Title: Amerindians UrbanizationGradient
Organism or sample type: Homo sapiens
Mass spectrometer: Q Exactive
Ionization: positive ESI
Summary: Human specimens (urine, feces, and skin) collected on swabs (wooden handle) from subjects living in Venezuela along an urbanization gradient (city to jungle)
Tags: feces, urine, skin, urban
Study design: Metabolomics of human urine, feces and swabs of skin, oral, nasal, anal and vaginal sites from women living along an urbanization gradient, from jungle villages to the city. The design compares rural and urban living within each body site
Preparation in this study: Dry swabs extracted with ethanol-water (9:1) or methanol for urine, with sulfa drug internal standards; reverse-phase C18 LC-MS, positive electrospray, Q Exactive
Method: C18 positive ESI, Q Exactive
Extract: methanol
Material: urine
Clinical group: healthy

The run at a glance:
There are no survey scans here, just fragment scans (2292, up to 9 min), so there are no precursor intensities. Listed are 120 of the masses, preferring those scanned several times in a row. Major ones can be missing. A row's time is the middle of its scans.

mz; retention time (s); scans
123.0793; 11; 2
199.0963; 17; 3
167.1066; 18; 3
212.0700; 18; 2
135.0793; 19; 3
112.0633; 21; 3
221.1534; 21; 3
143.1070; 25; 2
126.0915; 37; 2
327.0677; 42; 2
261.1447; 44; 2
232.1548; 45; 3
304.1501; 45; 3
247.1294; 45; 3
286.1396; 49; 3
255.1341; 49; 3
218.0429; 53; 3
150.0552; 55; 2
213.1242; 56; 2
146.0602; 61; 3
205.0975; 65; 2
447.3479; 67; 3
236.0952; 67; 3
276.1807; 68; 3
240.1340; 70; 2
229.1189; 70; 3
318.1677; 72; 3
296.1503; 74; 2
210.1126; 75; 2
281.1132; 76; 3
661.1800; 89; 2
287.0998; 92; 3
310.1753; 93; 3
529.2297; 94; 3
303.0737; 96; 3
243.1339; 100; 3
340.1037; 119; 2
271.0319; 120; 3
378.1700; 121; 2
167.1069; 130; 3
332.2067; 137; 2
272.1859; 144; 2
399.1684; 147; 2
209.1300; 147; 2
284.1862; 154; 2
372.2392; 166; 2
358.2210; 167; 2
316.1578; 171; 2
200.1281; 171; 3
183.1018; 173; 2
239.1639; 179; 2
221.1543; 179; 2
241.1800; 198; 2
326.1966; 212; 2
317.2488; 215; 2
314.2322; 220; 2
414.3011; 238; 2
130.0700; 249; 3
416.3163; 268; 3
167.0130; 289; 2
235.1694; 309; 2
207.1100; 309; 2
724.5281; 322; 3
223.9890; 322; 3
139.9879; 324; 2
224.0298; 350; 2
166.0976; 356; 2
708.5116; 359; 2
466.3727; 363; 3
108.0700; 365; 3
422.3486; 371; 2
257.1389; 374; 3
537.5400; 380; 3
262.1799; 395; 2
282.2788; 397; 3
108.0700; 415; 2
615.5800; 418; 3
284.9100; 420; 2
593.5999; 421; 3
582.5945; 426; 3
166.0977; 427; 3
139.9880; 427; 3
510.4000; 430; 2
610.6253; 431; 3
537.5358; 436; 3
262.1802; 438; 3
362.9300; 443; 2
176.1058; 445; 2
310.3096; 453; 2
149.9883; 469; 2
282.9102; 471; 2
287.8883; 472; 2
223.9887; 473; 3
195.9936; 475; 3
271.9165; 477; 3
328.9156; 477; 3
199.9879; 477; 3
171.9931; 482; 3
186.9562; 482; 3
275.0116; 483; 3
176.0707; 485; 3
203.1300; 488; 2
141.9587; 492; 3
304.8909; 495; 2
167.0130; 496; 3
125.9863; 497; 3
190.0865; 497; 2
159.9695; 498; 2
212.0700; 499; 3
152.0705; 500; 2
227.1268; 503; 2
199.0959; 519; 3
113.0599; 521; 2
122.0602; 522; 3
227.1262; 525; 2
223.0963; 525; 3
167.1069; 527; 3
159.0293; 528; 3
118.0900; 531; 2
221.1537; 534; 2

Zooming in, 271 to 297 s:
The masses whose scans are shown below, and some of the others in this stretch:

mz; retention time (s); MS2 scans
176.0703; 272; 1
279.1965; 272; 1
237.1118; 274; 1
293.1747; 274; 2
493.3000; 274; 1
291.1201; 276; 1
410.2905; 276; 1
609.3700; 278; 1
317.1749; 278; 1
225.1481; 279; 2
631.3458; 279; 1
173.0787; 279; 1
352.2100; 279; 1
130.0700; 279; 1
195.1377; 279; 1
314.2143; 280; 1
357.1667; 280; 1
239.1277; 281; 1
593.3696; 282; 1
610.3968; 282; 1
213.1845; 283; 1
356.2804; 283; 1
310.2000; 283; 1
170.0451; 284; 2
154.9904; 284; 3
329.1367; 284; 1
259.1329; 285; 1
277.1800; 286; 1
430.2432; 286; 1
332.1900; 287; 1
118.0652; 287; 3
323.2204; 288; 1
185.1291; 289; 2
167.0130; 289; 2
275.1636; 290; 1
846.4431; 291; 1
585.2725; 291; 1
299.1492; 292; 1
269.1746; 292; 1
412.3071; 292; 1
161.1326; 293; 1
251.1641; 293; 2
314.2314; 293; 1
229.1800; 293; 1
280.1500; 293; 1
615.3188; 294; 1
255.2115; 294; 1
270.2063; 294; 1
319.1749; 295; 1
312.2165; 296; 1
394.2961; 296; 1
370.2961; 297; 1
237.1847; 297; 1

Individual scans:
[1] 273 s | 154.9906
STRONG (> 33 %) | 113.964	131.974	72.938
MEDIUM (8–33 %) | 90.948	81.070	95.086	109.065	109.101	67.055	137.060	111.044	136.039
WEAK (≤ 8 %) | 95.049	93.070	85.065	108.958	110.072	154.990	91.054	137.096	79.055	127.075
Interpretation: Reads as inorganic or metal-containing ion.

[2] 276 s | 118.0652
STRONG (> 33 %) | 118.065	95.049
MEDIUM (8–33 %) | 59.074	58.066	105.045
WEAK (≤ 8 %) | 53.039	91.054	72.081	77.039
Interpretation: Ion formula C8H8N+; adduct and structure open.

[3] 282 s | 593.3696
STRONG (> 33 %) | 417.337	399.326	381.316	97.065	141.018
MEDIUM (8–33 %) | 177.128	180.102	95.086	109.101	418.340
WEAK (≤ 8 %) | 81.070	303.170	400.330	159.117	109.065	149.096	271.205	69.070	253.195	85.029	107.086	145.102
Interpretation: C33H53O9+; most likely C33H52O9 as [M+H]+. No structure assigned. Likely class: Steroids and steroid derivatives.
Peak formulas, by exact mass: 69.070 C5H9+ | 81.070 C6H9+ | 85.029 C4H5O2+ | 95.086 C7H11+ | 97.065 C6H9O+ | 107.086 C8H11+ | 109.065 C7H9O+ | 109.101 C8H13+ | 141.018 C6H5O4+ | 145.102 C11H13+ | 149.096 C10H13O+ | 159.117 C12H15+ | 177.128 C12H17O+ | 253.195 C19H25+ | 271.205 C19H27O+ | 381.316 C27H41O+ | 399.326 C27H43O2+ | 417.337 C27H45O3+

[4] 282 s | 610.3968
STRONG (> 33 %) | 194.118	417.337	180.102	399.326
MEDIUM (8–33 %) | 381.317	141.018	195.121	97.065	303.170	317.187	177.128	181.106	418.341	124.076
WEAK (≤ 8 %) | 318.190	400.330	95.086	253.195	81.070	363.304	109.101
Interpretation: Appears at about the same time as scan 3, and together they fit one molecule, C33H52O9, as [M+H]+ there and [M+NH4]+ here. That would make the ion C33H56NO9+.
Peak formulas, by exact mass: 81.070 C6H9+ | 95.086 C7H11+ | 97.065 C6H9O+ | 109.101 C8H13+ | 141.018 C6H5O4+ | 177.128 C12H17O+ | 180.102 C10H14NO2+ | 194.118 C11H16NO2+ | 253.195 C19H25+ | 381.317 C27H41O+ | 399.326 C27H43O2+ | 417.337 C27H45O3+

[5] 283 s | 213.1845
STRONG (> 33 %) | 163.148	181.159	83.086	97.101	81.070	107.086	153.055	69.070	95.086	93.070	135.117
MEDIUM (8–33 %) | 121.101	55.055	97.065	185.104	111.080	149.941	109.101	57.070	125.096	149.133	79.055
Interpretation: Ion formula C13H25O2+; adduct and structure open.
Peak formulas, by exact mass: 55.055 C4H7+ | 57.070 C4H9+ | 69.070 C5H9+ | 79.055 C6H7+ | 81.070 C6H9+ | 83.086 C6H11+ | 93.070 C7H9+ | 95.086 C7H11+ | 97.065 C6H9O+ | 97.101 C7H13+ | 107.086 C8H11+ | 109.101 C8H13+ | 111.080 C7H11O+ | 125.096 C8H13O+ | 135.117 C10H15+ | 149.133 C11H17+ | 163.148 C12H19+ | 181.159 C12H21O+
Chance of each structure for C13H26O3 [M+H-H2O]+: methyl 5-hydroxydodecanoate, CCCCCCCC(O)CCCC(=O)OC, p=7% | methyl 10-hydroxydodecanoate, CCC(O)CCCCCCCCC(=O)OC, p=5% | methyl 4-hydroxydodecanoate, CCCCCCCCC(O)CCC(=O)OC, p=3% | none of these, p=85%

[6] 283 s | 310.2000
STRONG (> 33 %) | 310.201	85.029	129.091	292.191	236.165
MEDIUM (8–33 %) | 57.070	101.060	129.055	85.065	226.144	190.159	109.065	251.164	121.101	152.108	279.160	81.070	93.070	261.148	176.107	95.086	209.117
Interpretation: Best ion formula, uncertain: C17H28NO4+.
Peak formulas, by exact mass: 57.070 C4H9+ | 81.070 C6H9+ | 85.029 C4H5O2+ | 85.065 C5H9O+ | 93.070 C7H9+ | 95.086 C7H11+ | 101.060 C5H9O2+ | 109.065 C7H9O+ | 121.101 C9H13+ | 129.055 C6H9O3+ | 129.091 C7H13O2+ | 152.108 C9H14NO+ | 176.107 C11H14NO+ | 190.159 C13H20N+ | 209.117 C12H17O3+ | 226.144 C12H20NO3+ | 236.165 C14H22NO2+ | 251.164 C15H23O3+ | 261.148 C16H21O3+ | 279.160 C16H23O4+ | 292.191 C17H26NO3+ | 310.201 C17H28NO4+ precursor

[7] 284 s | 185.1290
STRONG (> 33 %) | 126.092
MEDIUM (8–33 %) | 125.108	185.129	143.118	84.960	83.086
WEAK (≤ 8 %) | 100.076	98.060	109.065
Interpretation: C9H17N2O2+; most likely C9H16N2O2 as [M+H]+. No structure assigned.
Peak formulas, by exact mass: 83.086 C6H11+ | 98.060 C5H8NO+ | 100.076 C5H10NO+ | 109.065 C7H9O+ | 125.108 C7H13N2+ | 126.092 C7H12NO+ | 143.118 C7H15N2O+ | 185.129 C9H17N2O2+ precursor
Chance of each structure for C9H16N2O2 [M+H]+: N-[3-(2-oxopyrrolidin-1-yl)propyl]acetamide, CC(=O)NCCCN1CCCC1=O, p=35% | none of these, p=65%

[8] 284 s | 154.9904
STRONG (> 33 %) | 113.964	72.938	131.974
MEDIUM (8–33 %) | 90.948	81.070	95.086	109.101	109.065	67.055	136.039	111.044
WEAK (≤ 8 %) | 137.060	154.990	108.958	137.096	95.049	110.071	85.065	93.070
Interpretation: Reads as inorganic or metal-containing ion.

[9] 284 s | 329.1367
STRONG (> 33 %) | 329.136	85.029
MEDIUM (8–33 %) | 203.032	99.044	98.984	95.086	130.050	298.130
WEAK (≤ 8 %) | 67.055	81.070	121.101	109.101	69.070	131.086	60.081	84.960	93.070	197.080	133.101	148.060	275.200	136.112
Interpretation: Best ion formula, uncertain: C17H22NaO5+.
Peak formulas, by exact mass: 67.055 C5H7+ | 69.070 C5H9+ | 81.070 C6H9+ | 85.029 C4H5O2+ | 93.070 C7H9+ | 95.086 C7H11+ | 99.044 C5H7O2+ | 109.101 C8H13+ | 121.101 C9H13+ | 131.086 C10H11+ | 133.101 C10H13+ | 197.080 C10H13O4+ | 203.032 C9H8NaO4+ | 329.136 C17H22NaO5+ precursor

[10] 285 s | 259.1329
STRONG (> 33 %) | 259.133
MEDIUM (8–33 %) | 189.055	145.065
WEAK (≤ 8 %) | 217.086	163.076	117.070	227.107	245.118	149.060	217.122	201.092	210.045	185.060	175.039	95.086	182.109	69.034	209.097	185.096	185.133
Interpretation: Ion formula C16H19O3+; adduct and structure open.
Peak formulas, by exact mass: 69.034 C4H5O+ | 95.086 C7H11+ | 117.070 C9H9+ | 145.065 C10H9O+ | 149.060 C9H9O2+ | 163.076 C10H11O2+ | 175.039 C10H7O3+ | 185.060 C12H9O2+ | 185.096 C13H13O+ | 185.133 C14H17+ | 189.055 C11H9O3+ | 201.092 C13H13O2+ | 209.097 C15H13O+ | 217.086 C13H13O3+ | 217.122 C14H17O2+ | 227.107 C15H15O2+ | 245.118 C15H17O3+ | 259.133 C16H19O3+ precursor

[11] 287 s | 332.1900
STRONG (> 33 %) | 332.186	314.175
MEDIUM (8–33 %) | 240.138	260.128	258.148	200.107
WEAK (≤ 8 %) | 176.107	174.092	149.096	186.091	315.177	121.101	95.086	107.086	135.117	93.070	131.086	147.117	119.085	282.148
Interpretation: Fragments with one fitting formula: 147.117 C11H15+, 135.117 C10H15+, 131.086 C10H11+, 121.101 C9H13+, 119.085 C9H11+, 107.086 C8H11+, 95.086 C7H11+, 93.070 C7H9+. No confident formula. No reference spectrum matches.

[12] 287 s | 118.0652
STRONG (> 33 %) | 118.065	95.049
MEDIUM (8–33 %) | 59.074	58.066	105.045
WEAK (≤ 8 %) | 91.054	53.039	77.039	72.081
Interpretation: Ion formula C8H8N+; adduct and structure open.

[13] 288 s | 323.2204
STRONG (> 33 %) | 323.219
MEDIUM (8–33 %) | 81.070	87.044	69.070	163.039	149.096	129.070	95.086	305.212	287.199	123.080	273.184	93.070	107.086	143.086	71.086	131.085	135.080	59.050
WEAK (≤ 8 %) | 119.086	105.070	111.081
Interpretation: Precursor loses 2 H2O to 287.199. Tentative formulas, best first: C19H31O4+ 0.78. If C19H31O4+: assigned product ions: 305.212 C19H29O3+, 163.039 C9H7O3+, 149.096 C10H13O+, 143.086 C11H11+, 135.080 C9H11O+, 131.085 C10H11+, 129.070 C10H9+, 123.080 C8H11O+, 119.086 C9H11+, 111.081 C7H11O+, 107.086 C8H11+, 105.070 C8H9+, 95.086 C7H11+, 93.070 C7H9+, 87.044 C4H7O2+, 81.070 C6H9+, 71.086 C5H11+, 69.070 C5H9+, 59.050 C3H7O+. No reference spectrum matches. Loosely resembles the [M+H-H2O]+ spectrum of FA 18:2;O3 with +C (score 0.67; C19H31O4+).

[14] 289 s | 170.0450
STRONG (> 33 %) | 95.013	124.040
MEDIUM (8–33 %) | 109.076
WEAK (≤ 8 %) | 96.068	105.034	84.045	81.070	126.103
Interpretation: Likely N-(2-furoyl)glycine, O=C(O)CNC(=O)c1ccco1 or a close isomer (C7H7NO4, [M+H]+). Likely class: Carboxylic acids and derivatives.
Peak formulas, by exact mass: 84.045 C4H6NO+ | 95.013 C5H3O2+ | 124.040 C6H6NO2+
Chance of each structure for C7H7NO4 [M+H]+: N-(2-furoyl)glycine, O=C(O)CNC(=O)c1ccco1, p=46% | none of these, p=54%

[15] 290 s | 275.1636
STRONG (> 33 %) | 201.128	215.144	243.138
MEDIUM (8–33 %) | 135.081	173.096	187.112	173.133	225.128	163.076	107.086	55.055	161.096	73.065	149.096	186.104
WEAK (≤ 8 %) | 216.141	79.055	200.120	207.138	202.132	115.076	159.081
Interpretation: Ion formula C17H23O3+; adduct and structure open.
Peak formulas, by exact mass: 55.055 C4H7+ | 73.065 C4H9O+ | 79.055 C6H7+ | 107.086 C8H11+ | 115.076 C6H11O2+ | 135.081 C9H11O+ | 149.096 C10H13O+ | 159.081 C11H11O+ | 161.096 C11H13O+ | 163.076 C10H11O2+ | 173.096 C12H13O+ | 173.133 C13H17+ | 187.112 C13H15O+ | 201.128 C14H17O+ | 207.138 C13H19O2+ | 215.144 C15H19O+ | 225.128 C16H17O+ | 243.138 C16H19O2+

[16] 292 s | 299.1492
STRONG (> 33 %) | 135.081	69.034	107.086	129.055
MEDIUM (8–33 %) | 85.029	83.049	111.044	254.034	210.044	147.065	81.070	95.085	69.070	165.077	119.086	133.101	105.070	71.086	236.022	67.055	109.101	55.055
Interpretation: C15H23O6+; most likely C15H22O6 as [M+H]+. No structure assigned.
Peak formulas, by exact mass: 55.055 C4H7+ | 67.055 C5H7+ | 69.034 C4H5O+ | 69.070 C5H9+ | 71.086 C5H11+ | 81.070 C6H9+ | 83.049 C5H7O+ | 85.029 C4H5O2+ | 95.085 C7H11+ | 105.070 C8H9+ | 107.086 C8H11+ | 109.101 C8H13+ | 111.044 C6H7O2+ | 119.086 C9H11+ | 129.055 C6H9O3+ | 133.101 C10H13+ | 135.081 C9H11O+ | 147.065 C6H11O4+
Chance of each structure for C15H22O6 [M+H]+: Cc1ccc(C2OCC(O)C(C(O)C(O)CO)O2)cc1C, p=14% | Cc1ccc(C2OC(CO)C(O)C(C(O)CO)O2)cc1C, p=11% | Cc1ccc(C2OCC(O)C(C(O)C(O)CO)O2)c(C)c1, p=5% | none of these, p=70%

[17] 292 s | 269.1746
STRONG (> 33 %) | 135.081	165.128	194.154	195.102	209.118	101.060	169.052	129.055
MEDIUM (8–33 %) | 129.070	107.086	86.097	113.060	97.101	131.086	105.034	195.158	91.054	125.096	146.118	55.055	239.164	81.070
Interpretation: Precursor loses CH2O to 239.164. Fragments with one fitting formula: 165.128 C11H17O+, 146.118 C7H16NO2+, 135.081 C9H11O+, 129.055 C6H9O3+, 125.096 C8H13O+, 113.060 C6H9O2+, 107.086 C8H11+, 101.060 C5H9O2+, 97.101 C7H13+, 91.054 C7H7+, 86.097 C5H12N+, 81.070 C6H9+, 55.055 C4H7+. No confident formula. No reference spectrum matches.

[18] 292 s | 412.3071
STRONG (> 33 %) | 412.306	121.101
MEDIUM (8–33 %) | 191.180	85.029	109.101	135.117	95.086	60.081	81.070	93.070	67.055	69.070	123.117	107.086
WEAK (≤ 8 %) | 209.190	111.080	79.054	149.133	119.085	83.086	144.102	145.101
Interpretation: Fragments are those of a acylcarnitine. Mass fits CAR 16:2;O, C23H41NO5, as [M+H]+. Only the carbons, unsaturation and extra oxygens of the chain are known.
Peak formulas, by exact mass: 60.081 C3H10N+ | 67.055 C5H7+ | 69.070 C5H9+ | 79.054 C6H7+ | 81.070 C6H9+ | 83.086 C6H11+ | 85.029 C4H5O2+ | 93.070 C7H9+ | 95.086 C7H11+ | 107.086 C8H11+ | 109.101 C8H13+ | 111.080 C7H11O+ | 119.085 C9H11+ | 121.101 C9H13+ | 123.117 C9H15+ | 135.117 C10H15+ | 144.102 C7H14NO2+ | 145.101 C11H13+ | 149.133 C11H17+ | 191.180 C14H23+ | 209.190 C14H25O+ | 412.306 C23H42NO5+ precursor

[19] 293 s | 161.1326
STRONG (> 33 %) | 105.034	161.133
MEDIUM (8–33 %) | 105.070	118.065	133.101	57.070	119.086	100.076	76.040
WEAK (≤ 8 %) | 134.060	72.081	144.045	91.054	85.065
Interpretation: Best ion formula, uncertain: C12H17+. Possibly formed in the source. Some main peaks are unassigned, so the spectrum may be mixed.

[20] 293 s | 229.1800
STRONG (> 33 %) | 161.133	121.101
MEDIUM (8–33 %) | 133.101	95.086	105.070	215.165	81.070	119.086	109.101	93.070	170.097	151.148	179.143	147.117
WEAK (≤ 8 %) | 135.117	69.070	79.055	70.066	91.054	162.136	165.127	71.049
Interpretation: C13H25O3+; most likely C13H24O3 as [M+H]+. No structure assigned.
Peak formulas, by exact mass: 69.070 C5H9+ | 71.049 C4H7O+ | 79.055 C6H7+ | 81.070 C6H9+ | 91.054 C7H7+ | 93.070 C7H9+ | 95.086 C7H11+ | 105.070 C8H9+ | 109.101 C8H13+ | 119.086 C9H11+ | 121.101 C9H13+ | 133.101 C10H13+ | 135.117 C10H15+ | 147.117 C11H15+ | 151.148 C11H19+ | 161.133 C12H17+ | 165.127 C11H17O+ | 179.143 C12H19O+ | 215.165 C12H23O3+
Chance of each structure for C13H24O3 [M+H]+: methyl 11-oxododecanoate, COC(=O)CCCCCCCCCC(C)=O, p=34% | none of these, p=66%

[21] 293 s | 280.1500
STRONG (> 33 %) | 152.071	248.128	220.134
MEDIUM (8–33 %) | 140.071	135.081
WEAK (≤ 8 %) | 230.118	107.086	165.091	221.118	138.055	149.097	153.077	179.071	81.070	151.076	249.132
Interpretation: Fragments with one fitting formula: 149.097 C10H13O+, 135.081 C9H11O+, 107.086 C8H11+, 81.070 C6H9+. No confident formula. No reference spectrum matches.

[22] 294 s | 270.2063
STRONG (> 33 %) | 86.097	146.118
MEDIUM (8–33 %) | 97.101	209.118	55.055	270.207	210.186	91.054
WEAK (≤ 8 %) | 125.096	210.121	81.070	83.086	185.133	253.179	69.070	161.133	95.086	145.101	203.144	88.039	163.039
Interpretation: Level 3: related to FA 8:1 amide of leucine, with +CH2 (+14.0157 Da). Formula C15H27NO3, [M+H]+. Suggests one more CH2 (methylated form or homolog). The formula is firmer than the structure.
Peak formulas, by exact mass: 55.055 C4H7+ | 69.070 C5H9+ | 81.070 C6H9+ | 83.086 C6H11+ | 86.097 C5H12N+ | 91.054 C7H7+ | 95.086 C7H11+ | 97.101 C7H13+ | 125.096 C8H13O+ | 145.101 C11H13+ | 146.118 C7H16NO2+ | 161.133 C12H17+ | 185.133 C14H17+ | 203.144 C14H19O+ | 210.186 C13H24NO+ | 253.179 C15H25O3+ | 270.207 C15H28NO3+ precursor

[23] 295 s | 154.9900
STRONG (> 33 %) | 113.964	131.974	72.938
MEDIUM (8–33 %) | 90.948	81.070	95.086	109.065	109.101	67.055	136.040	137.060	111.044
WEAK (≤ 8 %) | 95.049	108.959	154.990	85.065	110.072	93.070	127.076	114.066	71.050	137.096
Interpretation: Reads as iron adduct ion (FeC4H7N2O+).

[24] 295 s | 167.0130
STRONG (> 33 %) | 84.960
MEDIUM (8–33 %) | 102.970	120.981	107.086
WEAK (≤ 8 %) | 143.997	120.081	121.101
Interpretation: Reads as inorganic or metal-containing ion.

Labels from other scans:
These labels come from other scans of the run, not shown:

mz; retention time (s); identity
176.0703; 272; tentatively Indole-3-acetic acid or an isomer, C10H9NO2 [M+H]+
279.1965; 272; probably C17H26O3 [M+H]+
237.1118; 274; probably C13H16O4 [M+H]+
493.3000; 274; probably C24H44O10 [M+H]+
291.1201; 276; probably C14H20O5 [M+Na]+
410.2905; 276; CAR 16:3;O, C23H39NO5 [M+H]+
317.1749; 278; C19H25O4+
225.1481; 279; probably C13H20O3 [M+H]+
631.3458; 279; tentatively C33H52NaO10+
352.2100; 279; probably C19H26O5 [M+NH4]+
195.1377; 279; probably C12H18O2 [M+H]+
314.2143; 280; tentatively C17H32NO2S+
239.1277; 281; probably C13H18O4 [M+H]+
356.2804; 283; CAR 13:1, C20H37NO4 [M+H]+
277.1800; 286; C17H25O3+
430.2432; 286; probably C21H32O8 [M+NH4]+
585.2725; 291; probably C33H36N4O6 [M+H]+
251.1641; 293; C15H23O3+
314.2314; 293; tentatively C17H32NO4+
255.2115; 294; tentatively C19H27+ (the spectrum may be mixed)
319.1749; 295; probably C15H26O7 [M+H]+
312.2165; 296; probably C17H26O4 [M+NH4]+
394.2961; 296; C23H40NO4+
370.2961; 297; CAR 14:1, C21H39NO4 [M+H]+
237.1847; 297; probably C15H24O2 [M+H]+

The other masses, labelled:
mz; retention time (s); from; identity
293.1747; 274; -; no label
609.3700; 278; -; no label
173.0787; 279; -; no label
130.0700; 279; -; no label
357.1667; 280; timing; probably [M+Na]+ of the molecule that gives 352.2100 (C19H26O5)
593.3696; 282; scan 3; probably C33H52O9 [M+H]+
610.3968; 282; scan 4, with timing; probably [M+NH4]+ of the molecule that gives 593.3696 (C33H52O9)
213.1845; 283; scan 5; C13H25O2+
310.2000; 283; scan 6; tentatively C17H28NO4+
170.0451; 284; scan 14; likely N-(2-furoyl)glycine or an isomer, C7H7NO4 [M+H]+
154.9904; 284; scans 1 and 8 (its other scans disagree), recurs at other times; probably an inorganic or metal-containing ion (perhaps background, or a peak's tail)
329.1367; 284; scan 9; tentatively C17H22NaO5+
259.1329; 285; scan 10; C16H19O3+
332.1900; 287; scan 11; no label
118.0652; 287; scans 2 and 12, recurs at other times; probably C8H8N+ (perhaps background, or a peak's tail)
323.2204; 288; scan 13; no label
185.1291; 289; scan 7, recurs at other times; probably C9H16N2O2 [M+H]+ (perhaps background, or a peak's tail)
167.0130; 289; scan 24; probably an inorganic or metal-containing ion
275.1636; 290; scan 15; C17H23O3+
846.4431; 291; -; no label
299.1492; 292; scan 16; probably C15H22O6 [M+H]+
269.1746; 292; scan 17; no label
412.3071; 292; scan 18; CAR 16:2;O, C23H41NO5 [M+H]+
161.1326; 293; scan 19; tentatively C12H17+ (the spectrum may be mixed)
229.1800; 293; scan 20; probably C13H24O3 [M+H]+
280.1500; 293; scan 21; no label
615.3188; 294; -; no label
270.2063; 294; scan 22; probably C15H27NO3 [M+H]+

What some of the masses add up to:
- At 279 s, 2 masses probably come from one molecule, C19H26O5: 352.2100 [M+NH4]+ and 357.1667 [M+Na]+.
- At 282 s, 2 masses probably come from one molecule, C33H52O9: 593.3696 [M+H]+ and 610.3968 [M+NH4]+.